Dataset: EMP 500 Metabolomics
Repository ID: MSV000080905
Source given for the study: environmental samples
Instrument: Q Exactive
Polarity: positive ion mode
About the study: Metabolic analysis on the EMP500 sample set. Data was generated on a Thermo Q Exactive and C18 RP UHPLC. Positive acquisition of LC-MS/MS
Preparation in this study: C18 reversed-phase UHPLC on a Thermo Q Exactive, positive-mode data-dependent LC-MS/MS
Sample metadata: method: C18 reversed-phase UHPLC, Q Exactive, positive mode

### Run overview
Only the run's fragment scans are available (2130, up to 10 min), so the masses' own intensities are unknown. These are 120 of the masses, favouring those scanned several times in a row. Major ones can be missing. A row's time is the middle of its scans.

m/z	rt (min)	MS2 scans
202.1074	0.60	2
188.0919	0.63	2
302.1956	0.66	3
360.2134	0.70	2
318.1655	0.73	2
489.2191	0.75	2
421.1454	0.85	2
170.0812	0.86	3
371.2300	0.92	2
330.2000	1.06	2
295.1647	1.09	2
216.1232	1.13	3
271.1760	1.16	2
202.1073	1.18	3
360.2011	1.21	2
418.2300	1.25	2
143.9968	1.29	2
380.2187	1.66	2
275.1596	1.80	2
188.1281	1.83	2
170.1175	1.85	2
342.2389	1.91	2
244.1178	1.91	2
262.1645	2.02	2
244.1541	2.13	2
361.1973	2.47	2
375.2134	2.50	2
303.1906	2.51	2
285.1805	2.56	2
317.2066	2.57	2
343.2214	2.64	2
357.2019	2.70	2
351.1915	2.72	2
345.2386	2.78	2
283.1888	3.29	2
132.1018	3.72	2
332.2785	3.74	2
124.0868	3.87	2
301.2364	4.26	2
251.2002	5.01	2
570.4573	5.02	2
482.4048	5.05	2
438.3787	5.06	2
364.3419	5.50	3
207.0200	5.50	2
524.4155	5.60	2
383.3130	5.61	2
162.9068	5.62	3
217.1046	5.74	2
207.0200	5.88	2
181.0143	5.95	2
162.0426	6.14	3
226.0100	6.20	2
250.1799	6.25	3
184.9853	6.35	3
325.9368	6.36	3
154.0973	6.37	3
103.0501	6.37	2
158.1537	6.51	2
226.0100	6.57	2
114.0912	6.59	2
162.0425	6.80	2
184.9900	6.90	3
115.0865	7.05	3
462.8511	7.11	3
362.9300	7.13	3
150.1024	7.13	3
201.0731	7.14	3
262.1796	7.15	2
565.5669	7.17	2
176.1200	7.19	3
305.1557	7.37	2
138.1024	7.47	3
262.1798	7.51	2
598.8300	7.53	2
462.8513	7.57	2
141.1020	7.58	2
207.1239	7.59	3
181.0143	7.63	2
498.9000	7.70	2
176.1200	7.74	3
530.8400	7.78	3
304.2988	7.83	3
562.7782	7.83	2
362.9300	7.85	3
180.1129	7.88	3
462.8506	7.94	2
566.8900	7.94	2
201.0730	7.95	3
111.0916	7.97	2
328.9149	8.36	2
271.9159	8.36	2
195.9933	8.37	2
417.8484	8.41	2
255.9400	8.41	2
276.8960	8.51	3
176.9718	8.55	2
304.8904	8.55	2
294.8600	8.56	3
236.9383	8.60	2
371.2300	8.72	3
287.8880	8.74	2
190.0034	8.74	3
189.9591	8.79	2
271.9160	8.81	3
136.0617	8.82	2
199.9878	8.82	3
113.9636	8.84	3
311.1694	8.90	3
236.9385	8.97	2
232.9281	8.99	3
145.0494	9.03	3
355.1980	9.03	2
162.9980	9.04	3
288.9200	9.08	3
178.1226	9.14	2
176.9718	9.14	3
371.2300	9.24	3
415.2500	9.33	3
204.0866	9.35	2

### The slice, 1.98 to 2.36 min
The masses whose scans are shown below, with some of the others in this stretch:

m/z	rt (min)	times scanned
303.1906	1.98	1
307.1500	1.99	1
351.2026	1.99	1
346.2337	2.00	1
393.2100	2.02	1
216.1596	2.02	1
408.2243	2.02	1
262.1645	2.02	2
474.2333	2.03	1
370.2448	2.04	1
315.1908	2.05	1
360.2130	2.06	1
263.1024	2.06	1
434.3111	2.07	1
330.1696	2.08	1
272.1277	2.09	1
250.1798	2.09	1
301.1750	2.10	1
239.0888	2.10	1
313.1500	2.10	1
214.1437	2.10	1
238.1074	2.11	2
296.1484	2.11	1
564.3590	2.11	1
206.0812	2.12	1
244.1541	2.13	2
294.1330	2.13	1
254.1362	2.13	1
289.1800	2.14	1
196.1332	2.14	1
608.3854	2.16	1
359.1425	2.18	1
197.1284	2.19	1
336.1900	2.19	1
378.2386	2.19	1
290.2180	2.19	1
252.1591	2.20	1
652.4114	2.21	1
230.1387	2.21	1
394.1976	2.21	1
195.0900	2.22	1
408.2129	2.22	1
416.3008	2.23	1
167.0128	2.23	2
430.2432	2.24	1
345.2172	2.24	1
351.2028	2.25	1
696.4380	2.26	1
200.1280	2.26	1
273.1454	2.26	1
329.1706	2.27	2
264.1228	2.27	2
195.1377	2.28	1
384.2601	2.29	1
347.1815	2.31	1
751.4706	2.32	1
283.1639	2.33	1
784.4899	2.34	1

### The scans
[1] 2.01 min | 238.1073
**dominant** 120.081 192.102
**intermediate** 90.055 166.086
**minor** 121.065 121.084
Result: Tentatively N-lactoyl-phenylalanine, CC(O)C(=O)NC(Cc1ccccc1)C(=O)O (C12H15NO4, [M+H]+). Class: Carboxylic acids and derivatives.
Ranked candidates for C12H15NO4 [M+H]+:
N-lactoyl-phenylalanine, CC(O)C(=O)NC(Cc1ccccc1)C(=O)O, p=0.59
3-hydroxypropionyl phenylalanine, O=C(CCO)NC(Cc1ccccc1)C(=O)O, p=0.07
other, p=0.34
Peak assignments:
90.055 C3H8NO2+ (loss of C9H8O2)
120.081 C8H10N+ (loss of C4H6O4)
166.086 C9H12NO2+ (loss of C3H4O2)
192.102 C11H14NO2+ (loss of CH2O2)

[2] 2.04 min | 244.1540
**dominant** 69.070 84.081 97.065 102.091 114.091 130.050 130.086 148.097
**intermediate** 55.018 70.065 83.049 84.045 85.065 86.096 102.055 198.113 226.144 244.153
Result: Composition C12H22NO4+; not identified further. Class: Carboxylic acids and derivatives.
Peak assignments:
55.018 C3H3O+ (loss of C9H19NO3)
69.070 C5H9+ (loss of C7H13NO4)
70.065 C4H8N+ (loss of C8H14O4)
83.049 C5H7O+ (loss of C7H15NO3)
84.045 C4H6NO+ (loss of C8H16O3)
84.081 C5H10N+ (loss of C7H12O4)
85.065 C5H9O+ (loss of C7H13NO3)
86.096 C5H12N+ (loss of C7H10O4)
97.065 C6H9O+ (loss of C6H13NO3)
102.055 C4H8NO2+ (loss of C8H14O2)
102.091 C5H12NO+ (loss of C7H10O3)
114.091 C6H12NO+ (loss of C6H10O3)
130.050 C5H8NO3+ (loss of C7H14O)
130.086 C6H12NO2+ (loss of C6H10O2)
148.097 C6H14NO3+ (loss of C6H8O)
198.113 C10H16NO3+ (loss of C2H6O)
226.144 C12H20NO3+ (loss of H2O)
244.153 C12H22NO4+ precursor

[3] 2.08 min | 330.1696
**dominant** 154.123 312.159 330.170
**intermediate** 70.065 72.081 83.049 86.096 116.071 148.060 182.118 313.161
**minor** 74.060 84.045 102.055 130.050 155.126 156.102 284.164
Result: Ion C19H24NO4+, likely [M+H]+ of C19H23NO4; structure open.
Peak assignments:
70.065 C4H8N+
72.081 C4H10N+
74.060 C3H8NO+
83.049 C5H7O+
84.045 C4H6NO+
86.096 C5H12N+
102.055 C4H8NO2+
116.071 C5H10NO2+
130.050 C5H8NO3+
148.060 C5H10NO4+ (loss of C14H14)
154.123 C9H16NO+ (loss of C10H8O3)
182.118 C10H16NO2+ (loss of C9H8O2)
284.164 C18H22NO2+ (loss of CH2O2)
312.159 C19H22NO3+ (loss of H2O)
330.170 C19H24NO4+ precursor

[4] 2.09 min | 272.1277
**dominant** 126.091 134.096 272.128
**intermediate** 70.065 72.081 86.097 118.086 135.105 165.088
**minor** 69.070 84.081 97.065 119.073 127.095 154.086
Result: Ion C16H18NO3+, likely [M+H]+ of C16H17NO3; structure open.
Peak assignments:
70.065 C4H8N+
72.081 C4H10N+
84.081 C5H10N+ (loss of C11H8O3)
86.097 C5H12N+ (loss of C11H6O3)
118.086 C5H12NO2+ (loss of C11H6O)
126.091 C7H12NO+ (loss of C9H6O2)
134.096 C9H12N+ (loss of C7H6O3)
154.086 C8H12NO2+ (loss of C8H6O)
272.128 C16H18NO3+ precursor

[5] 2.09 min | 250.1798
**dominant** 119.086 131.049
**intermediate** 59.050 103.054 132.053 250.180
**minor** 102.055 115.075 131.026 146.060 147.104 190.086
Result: Composition C15H24NO2+; not identified further.
Peak assignments:
59.050 C3H7O+ (loss of C12H17NO)
102.055 C4H8NO2+ (loss of C11H16)
103.054 C8H7+ (loss of C7H17NO2)
119.086 C9H11+ (loss of C6H13NO2)
131.049 C9H7O+
250.180 C15H24NO2+ precursor

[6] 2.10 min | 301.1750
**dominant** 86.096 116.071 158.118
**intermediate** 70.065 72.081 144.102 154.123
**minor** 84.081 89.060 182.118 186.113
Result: Ion C14H25N2O5+, likely [M+H]+ of C14H24N2O5; structure open. Class: Carboxylic acids and derivatives.
Ranked candidates for C14H24N2O5 [M+H]+:
CCC(C)C(NC(=O)C(C)O)C(=O)N1CCCC1C(=O)O (in silico), p=0.14
other, p=0.86
Peak assignments:
70.065 C4H8N+
72.081 C4H10N+
86.096 C5H12N+
116.071 C5H10NO2+ (loss of C9H15NO3)
144.102 C7H14NO2+ (loss of C7H11NO3)
154.123 C9H16NO+ (loss of C5H9NO4)
158.118 C8H16NO2+ (loss of C6H9NO3)

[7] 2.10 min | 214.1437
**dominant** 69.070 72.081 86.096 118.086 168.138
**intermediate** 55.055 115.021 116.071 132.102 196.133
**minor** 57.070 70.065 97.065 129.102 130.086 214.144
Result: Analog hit: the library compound | CCCCC(=O)NC(CCC)C(=O)O | [M+H]+ | delta +12.0000 | +C. So [M+H]+ of C11H19NO3. The link is tentative.
Peak assignments:
55.055 C4H7+ (loss of C7H13NO3)
57.070 C4H9+ (loss of C7H11NO3)
69.070 C5H9+ (loss of C6H11NO3)
70.065 C4H8N+ (loss of C7H12O3)
72.081 C4H10N+ (loss of C7H10O3)
86.096 C5H12N+ (loss of C6H8O3)
97.065 C6H9O+ (loss of C5H11NO2)
118.086 C5H12NO2+ (loss of C6H8O)
130.086 C6H12NO2+ (loss of C5H8O)
168.138 C10H18NO+ (loss of CH2O2)
196.133 C11H18NO2+ (loss of H2O)
214.144 C11H20NO3+ precursor

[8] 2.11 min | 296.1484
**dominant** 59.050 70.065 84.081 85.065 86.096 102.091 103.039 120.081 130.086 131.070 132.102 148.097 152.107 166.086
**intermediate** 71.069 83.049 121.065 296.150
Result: Ion C15H22NO5+, likely [M+H]+ of C15H21NO5; structure open.
Peak assignments:
59.050 C3H7O+
70.065 C4H8N+
83.049 C5H7O+
84.081 C5H10N+
85.065 C5H9O+
86.096 C5H12N+
102.091 C5H12NO+ (loss of C10H10O4)
103.039 C4H7O3+ (loss of C11H15NO2)
120.081 C8H10N+ (loss of C7H12O5)
121.065 C8H9O+ (loss of C7H13NO4)
130.086 C6H12NO2+ (loss of C9H10O3)
131.070 C6H11O3+ (loss of C9H11NO2)
132.102 C6H14NO2+ (loss of C9H8O3)
148.097 C6H14NO3+ (loss of C9H8O2)
152.107 C9H14NO+ (loss of C6H8O4)
166.086 C9H12NO2+ (loss of C6H10O3)
296.150 C15H22NO5+ precursor

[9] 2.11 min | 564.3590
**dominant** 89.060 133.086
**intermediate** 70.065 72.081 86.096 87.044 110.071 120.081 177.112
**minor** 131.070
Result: Composition C24H54NO13+; not identified further. Class: Organooxygen compounds.
Peak assignments:
87.044 C4H7O2+
89.060 C4H9O2+
133.086 C6H13O3+
177.112 C8H17O4+

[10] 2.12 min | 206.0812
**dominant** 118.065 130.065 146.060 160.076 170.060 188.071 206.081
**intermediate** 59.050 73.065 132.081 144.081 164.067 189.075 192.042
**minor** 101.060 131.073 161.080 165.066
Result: Putatively Indolelactic acid (C11H11NO3, [M+H]+): O=C(O)C(O)Cc1c[nH]c2ccccc12. Belongs to Organoheterocyclic compounds > Indoles and derivatives.
Peak assignments:
118.065 C8H8N+ (loss of C3H4O3)
130.065 C9H8N+ indolylmethyl (quinolinium)
132.081 C9H10N+ (loss of C2H2O3)
144.081 C10H10N+ (loss of CH2O3)
146.060 C9H8NO+ (loss of C2H4O2)
160.076 C10H10NO+ (loss of CH2O2)
170.060 C11H8NO+ (loss of 2 H2O)
188.071 C11H10NO2+ (loss of H2O)
206.081 C11H12NO3+ precursor

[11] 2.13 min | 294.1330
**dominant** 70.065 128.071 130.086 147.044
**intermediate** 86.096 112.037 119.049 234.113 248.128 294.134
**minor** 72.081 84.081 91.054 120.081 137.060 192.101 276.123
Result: Ion C15H20NO5+, likely [M+H]+ of C15H19NO5; structure open. Class: Carboxylic acids and derivatives.
Peak assignments:
70.065 C4H8N+
86.096 C5H12N+
119.049 C8H7O+ (loss of C7H13NO4)
120.081 C8H10N+ (loss of C7H10O5)
128.071 C6H10NO2+ (loss of C9H10O3)
130.086 C6H12NO2+ (loss of C9H8O3)
137.060 C8H9O2+ (loss of C7H11NO3)
147.044 C9H7O2+ (loss of C6H13NO3)
234.113 C13H16NO3+ (loss of C2H4O2)
248.128 C14H18NO3+ (loss of CH2O2)
294.134 C15H20NO5+ precursor

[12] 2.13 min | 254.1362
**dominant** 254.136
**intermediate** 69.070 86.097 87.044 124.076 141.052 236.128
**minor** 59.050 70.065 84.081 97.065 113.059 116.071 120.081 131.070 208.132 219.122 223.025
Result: Ion C11H21NNaO4+, likely [M+Na]+ of C11H21NO4; structure open. Class: Carboxylic acids and derivatives. Another ion of the same compound would help confirm this.
Peak assignments:
59.050 C3H7O+ (loss of C8H14NNaO3)
69.070 C5H9+ (loss of C6H12NNaO4)
70.065 C4H8N+ (loss of C7H13NaO4)
84.081 C5H10N+ (loss of C6H11NaO4)
86.097 C5H12N+ (loss of C6H9NaO4)
87.044 C4H7O2+ (loss of C7H14NNaO2)
97.065 C6H9O+ (loss of C5H12NNaO3)
113.059 C6H9O2+ (loss of C5H12NNaO2)
116.071 C5H10NO2+ (loss of C6H11NaO2)
120.081 C8H10N+
124.076 C7H10NO+
131.070 C6H11O3+ (loss of C5H10NNaO)
141.052 C5H10NaO3+ (loss of C6H11NO)
254.136 C11H21NNaO4+ precursor

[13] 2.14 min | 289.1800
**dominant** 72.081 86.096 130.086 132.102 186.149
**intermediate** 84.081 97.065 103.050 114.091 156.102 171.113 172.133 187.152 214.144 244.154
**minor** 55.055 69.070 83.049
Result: Low-mass fragments fit 97.065 C6H9O+, 86.096 C5H12N+, 84.081 C5H10N+, 72.081 C4H10N+. Possible markers: 86.096 (leucine or isoleucine immonium).

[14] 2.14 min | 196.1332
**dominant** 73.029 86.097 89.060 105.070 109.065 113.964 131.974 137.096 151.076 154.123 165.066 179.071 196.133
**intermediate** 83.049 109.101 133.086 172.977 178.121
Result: Composition C11H18NO2+; not identified further.
Peak assignments:
73.029 C3H5O2+ (loss of C8H13N)
83.049 C5H7O+ (loss of C6H11NO)
86.097 C5H12N+ (loss of C6H6O2)
105.070 C8H9+ (loss of C3H9NO2)
109.065 C7H9O+ (loss of C4H9NO)
109.101 C8H13+ (loss of C3H5NO2)
137.096 C9H13O+ (loss of C2H5NO)
151.076 C9H11O2+ (loss of C2H7N)
154.123 C9H16NO+ (loss of C2H2O)
196.133 C11H18NO2+ precursor

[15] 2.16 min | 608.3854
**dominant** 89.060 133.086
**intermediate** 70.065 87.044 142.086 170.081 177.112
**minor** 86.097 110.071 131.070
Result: Composition C26H58NO14+; not identified further. Class: Organooxygen compounds.
Peak assignments:
87.044 C4H7O2+
89.060 C4H9O2+
133.086 C6H13O3+
170.081 C8H12NO3+
177.112 C8H17O4+

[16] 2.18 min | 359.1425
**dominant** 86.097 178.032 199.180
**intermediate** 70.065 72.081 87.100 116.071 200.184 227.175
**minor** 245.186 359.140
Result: Low-mass fragments fit 116.071 C5H10NO2+, 86.097 C5H12N+, 72.081 C4H10N+, 70.065 C4H8N+. Possible markers: 86.097 (leucine or isoleucine immonium).

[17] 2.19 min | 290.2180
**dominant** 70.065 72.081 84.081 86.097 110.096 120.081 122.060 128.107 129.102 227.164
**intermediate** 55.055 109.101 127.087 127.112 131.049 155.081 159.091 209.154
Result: Low-mass fragments fit 127.087 C6H11N2O+, 86.097 C5H12N+, 84.081 C5H10N+, 72.081 C4H10N+, 70.065 C4H8N+, 55.055 C4H7+. Possible markers: 86.097 (leucine or isoleucine immonium), 84.081 (lysine or pipecolate immonium), 70.065 (proline immonium).

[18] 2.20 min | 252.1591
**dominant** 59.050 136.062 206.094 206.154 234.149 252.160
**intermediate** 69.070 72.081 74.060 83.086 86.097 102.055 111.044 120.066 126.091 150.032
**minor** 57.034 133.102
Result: Ion C14H22NO3+, likely [M+H]+ of C14H21NO3; structure open.
Peak assignments:
57.034 C3H5O+ (loss of C11H17NO2)
59.050 C3H7O+ (loss of C11H15NO2)
69.070 C5H9+ (loss of C9H13NO3)
72.081 C4H10N+ (loss of C10H12O3)
74.060 C3H8NO+ (loss of C11H14O2)
83.086 C6H11+ (loss of C8H11NO3)
86.097 C5H12N+ (loss of C9H10O3)
102.055 C4H8NO2+ (loss of C10H14O)
111.044 C6H7O2+ (loss of C8H15NO)
120.066 C4H10NO3+ (loss of C10H12)
126.091 C7H12NO+ (loss of C7H10O2)
133.102 C10H13+ (loss of C4H9NO3)
150.032 C8H6O3+•
206.094 C12H14O3+•
206.154 C13H20NO+ (loss of CH2O2)
234.149 C14H20NO2+ (loss of H2O)
252.160 C14H22NO3+ precursor

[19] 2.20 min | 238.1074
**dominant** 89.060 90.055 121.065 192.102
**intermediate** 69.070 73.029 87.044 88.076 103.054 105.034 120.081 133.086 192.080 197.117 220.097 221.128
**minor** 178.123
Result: Ion C12H16NO4+, likely [M+H]+ of C12H15NO4; structure open. Class: Carboxylic acids and derivatives.
Peak assignments:
69.070 C5H9+ (loss of C7H7NO4)
73.029 C3H5O2+ (loss of C9H11NO2)
87.044 C4H7O2+ (loss of C8H9NO2)
88.076 C4H10NO+ (loss of C8H6O3)
89.060 C4H9O2+ (loss of C8H7NO2)
90.055 C3H8NO2+ (loss of C9H8O2)
103.054 C8H7+ (loss of C4H9NO4)
105.034 C7H5O+ (loss of C5H11NO3)
120.081 C8H10N+ (loss of C4H6O4)
121.065 C8H9O+ (loss of C4H7NO3)
133.086 C6H13O3+ (loss of C6H3NO)
192.102 C11H14NO2+ (loss of CH2O2)
220.097 C12H14NO3+ (loss of H2O)

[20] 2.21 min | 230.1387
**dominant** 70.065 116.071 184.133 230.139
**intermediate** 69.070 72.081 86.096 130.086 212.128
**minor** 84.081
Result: Ion C11H20NO4+, likely [M+H]+ of C11H19NO4; structure open. Class: Carboxylic acids and derivatives.
Ranked candidates for C11H19NO4 [M+H]+:
CCCC(O)CC(=O)N1CCCC1C(=O)O (in silico), p=0.09
CC(C)CC(O)C(=O)N1CCCC1C(=O)O (in silico), p=0.05
other, p=0.86
Peak assignments:
69.070 C5H9+ (loss of C6H11NO4)
70.065 C4H8N+ (loss of C7H12O4)
72.081 C4H10N+ (loss of C7H10O4)
84.081 C5H10N+ (loss of C6H10O4)
86.096 C5H12N+ (loss of C6H8O4)
116.071 C5H10NO2+ (loss of C6H10O2)
130.086 C6H12NO2+ (loss of C5H8O2)
184.133 C10H18NO2+ (loss of CH2O2)
212.128 C11H18NO3+ (loss of H2O)
230.139 C11H20NO4+ precursor

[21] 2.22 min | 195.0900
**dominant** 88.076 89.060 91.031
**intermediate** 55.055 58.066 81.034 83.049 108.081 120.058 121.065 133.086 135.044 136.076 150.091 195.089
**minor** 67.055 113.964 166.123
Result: Losses from the precursor: C2H5NO2 to 120.058. Low-mass fragments fit 89.060 C4H9O2+, 88.076 C4H10NO+, 58.066 C3H8N+, 55.055 C4H7+. Possible markers: 89.060 (polyethylene glycol unit).

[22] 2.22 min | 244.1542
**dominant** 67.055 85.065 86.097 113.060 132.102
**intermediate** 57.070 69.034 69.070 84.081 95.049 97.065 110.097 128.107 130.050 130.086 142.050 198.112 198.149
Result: Composition C12H22NO4+; not identified further. Class: Carboxylic acids and derivatives.
Peak assignments:
57.070 C4H9+ (loss of C8H13NO4)
67.055 C5H7+ (loss of C7H15NO4)
69.034 C4H5O+ (loss of C8H17NO3)
69.070 C5H9+ (loss of C7H13NO4)
84.081 C5H10N+ (loss of C7H12O4)
85.065 C5H9O+ (loss of C7H13NO3)
86.097 C5H12N+ (loss of C7H10O4)
95.049 C6H7O+ (loss of C6H15NO3)
97.065 C6H9O+ (loss of C6H13NO3)
110.097 C7H12N+ (loss of C5H10O4)
113.060 C6H9O2+ (loss of C6H13NO2)
128.107 C7H14NO+ (loss of C5H8O3)
130.050 C5H8NO3+ (loss of C7H14O)
130.086 C6H12NO2+ (loss of C6H10O2)
132.102 C6H14NO2+ (loss of C6H8O2)
142.050 C6H8NO3+ (loss of C6H14O)
198.112 C10H16NO3+ (loss of C2H6O)
198.149 C11H20NO2+ (loss of CH2O2)

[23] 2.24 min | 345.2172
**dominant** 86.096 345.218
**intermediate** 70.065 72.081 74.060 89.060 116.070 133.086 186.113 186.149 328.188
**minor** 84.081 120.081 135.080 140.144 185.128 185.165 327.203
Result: Tentative composition C20H29N2O3+.
Peak assignments:
70.065 C4H8N+
72.081 C4H10N+
74.060 C3H8NO+
84.081 C5H10N+
86.096 C5H12N+
116.070 C5H10NO2+
120.081 C8H10N+
135.080 C9H11O+
140.144 C9H18N+
185.128 C9H17N2O2+ (loss of C11H12O)
185.165 C10H21N2O+ (loss of C10H8O2)
186.113 C9H16NO3+ (loss of C11H13N)
186.149 C10H20NO2+ (loss of C10H9NO)
345.218 C20H29N2O3+ precursor

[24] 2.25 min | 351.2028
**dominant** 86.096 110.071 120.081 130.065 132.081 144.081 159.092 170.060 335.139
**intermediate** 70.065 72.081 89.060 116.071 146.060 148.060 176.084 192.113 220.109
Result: Candidate ion formulas, none certain: C17H27N4O4+ 0.36. Low-mass fragments fit 159.092 C10H11N2+, 144.081 C10H10N+, 132.081 C9H10N+, 130.065 C9H8N+, 120.081 C8H10N+, 116.071 C5H10NO2+, 110.071 C5H8N3+, 89.060 C4H9O2+, 86.096 C5H12N+, 72.081 C4H10N+, 70.065 C4H8N+. Possible markers: 159.092 (tryptophan immonium), 130.065 (indole methylene), 120.081 (phenylalanine immonium).

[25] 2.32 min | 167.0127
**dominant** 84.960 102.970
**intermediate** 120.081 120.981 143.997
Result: Likely inorganic or metal-containing ion.

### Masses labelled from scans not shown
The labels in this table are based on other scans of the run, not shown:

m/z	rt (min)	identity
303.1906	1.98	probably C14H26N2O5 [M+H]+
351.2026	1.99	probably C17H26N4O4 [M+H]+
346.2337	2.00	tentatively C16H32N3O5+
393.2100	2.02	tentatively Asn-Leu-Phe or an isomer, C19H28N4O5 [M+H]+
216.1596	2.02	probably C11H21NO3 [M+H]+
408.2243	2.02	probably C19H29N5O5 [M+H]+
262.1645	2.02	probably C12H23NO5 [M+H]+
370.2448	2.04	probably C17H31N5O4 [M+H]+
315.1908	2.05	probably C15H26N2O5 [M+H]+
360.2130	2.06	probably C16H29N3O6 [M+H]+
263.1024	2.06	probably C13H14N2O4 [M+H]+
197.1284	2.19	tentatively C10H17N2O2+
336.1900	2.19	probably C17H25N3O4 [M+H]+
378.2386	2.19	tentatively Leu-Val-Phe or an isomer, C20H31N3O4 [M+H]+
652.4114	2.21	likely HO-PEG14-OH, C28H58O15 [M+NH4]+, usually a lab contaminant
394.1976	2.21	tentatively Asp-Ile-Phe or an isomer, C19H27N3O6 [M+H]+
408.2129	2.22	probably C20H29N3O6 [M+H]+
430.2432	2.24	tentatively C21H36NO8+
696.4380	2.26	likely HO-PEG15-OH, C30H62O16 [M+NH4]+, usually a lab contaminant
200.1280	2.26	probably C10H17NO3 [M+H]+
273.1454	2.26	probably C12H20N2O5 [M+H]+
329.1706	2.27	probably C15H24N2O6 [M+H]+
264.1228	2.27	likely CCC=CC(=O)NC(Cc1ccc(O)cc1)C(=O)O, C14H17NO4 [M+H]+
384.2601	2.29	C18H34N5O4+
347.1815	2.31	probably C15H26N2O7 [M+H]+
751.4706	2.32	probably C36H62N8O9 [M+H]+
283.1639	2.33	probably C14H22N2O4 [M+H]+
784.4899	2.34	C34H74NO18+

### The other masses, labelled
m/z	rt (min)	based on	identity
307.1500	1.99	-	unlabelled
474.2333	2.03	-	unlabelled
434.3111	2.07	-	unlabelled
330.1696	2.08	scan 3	probably C19H23NO4 [M+H]+
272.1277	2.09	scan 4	probably C16H17NO3 [M+H]+
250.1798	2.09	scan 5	C15H24NO2+
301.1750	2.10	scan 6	probably C14H24N2O5 [M+H]+
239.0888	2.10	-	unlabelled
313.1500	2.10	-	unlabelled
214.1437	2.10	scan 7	probably C11H19NO3 [M+H]+
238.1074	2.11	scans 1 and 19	tentatively N-lactoyl-phenylalanine, C12H15NO4 [M+H]+
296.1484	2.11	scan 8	probably C15H21NO5 [M+H]+
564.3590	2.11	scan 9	C24H54NO13+, in a PEG-type series, so probably a contaminant
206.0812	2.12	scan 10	putatively Indolelactic acid, C11H11NO3 [M+H]+
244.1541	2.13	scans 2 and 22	C12H22NO4+
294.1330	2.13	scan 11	probably C15H19NO5 [M+H]+
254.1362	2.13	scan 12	probably C11H21NO4 [M+Na]+
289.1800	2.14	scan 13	unlabelled
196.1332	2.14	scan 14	C11H18NO2+
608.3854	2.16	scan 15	C26H58NO14+, in a PEG-type series, so probably a contaminant
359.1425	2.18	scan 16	unlabelled
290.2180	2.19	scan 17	unlabelled
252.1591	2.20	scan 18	probably C14H21NO3 [M+H]+
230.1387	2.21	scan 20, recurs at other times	probably C11H19NO4 [M+H]+ (perhaps background, or a peak's tail)
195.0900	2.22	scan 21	unlabelled
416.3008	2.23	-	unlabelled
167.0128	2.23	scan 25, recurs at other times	probably an inorganic or metal-containing ion (perhaps background, or a peak's tail)
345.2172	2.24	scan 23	tentatively C20H29N2O3+
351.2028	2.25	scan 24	unlabelled
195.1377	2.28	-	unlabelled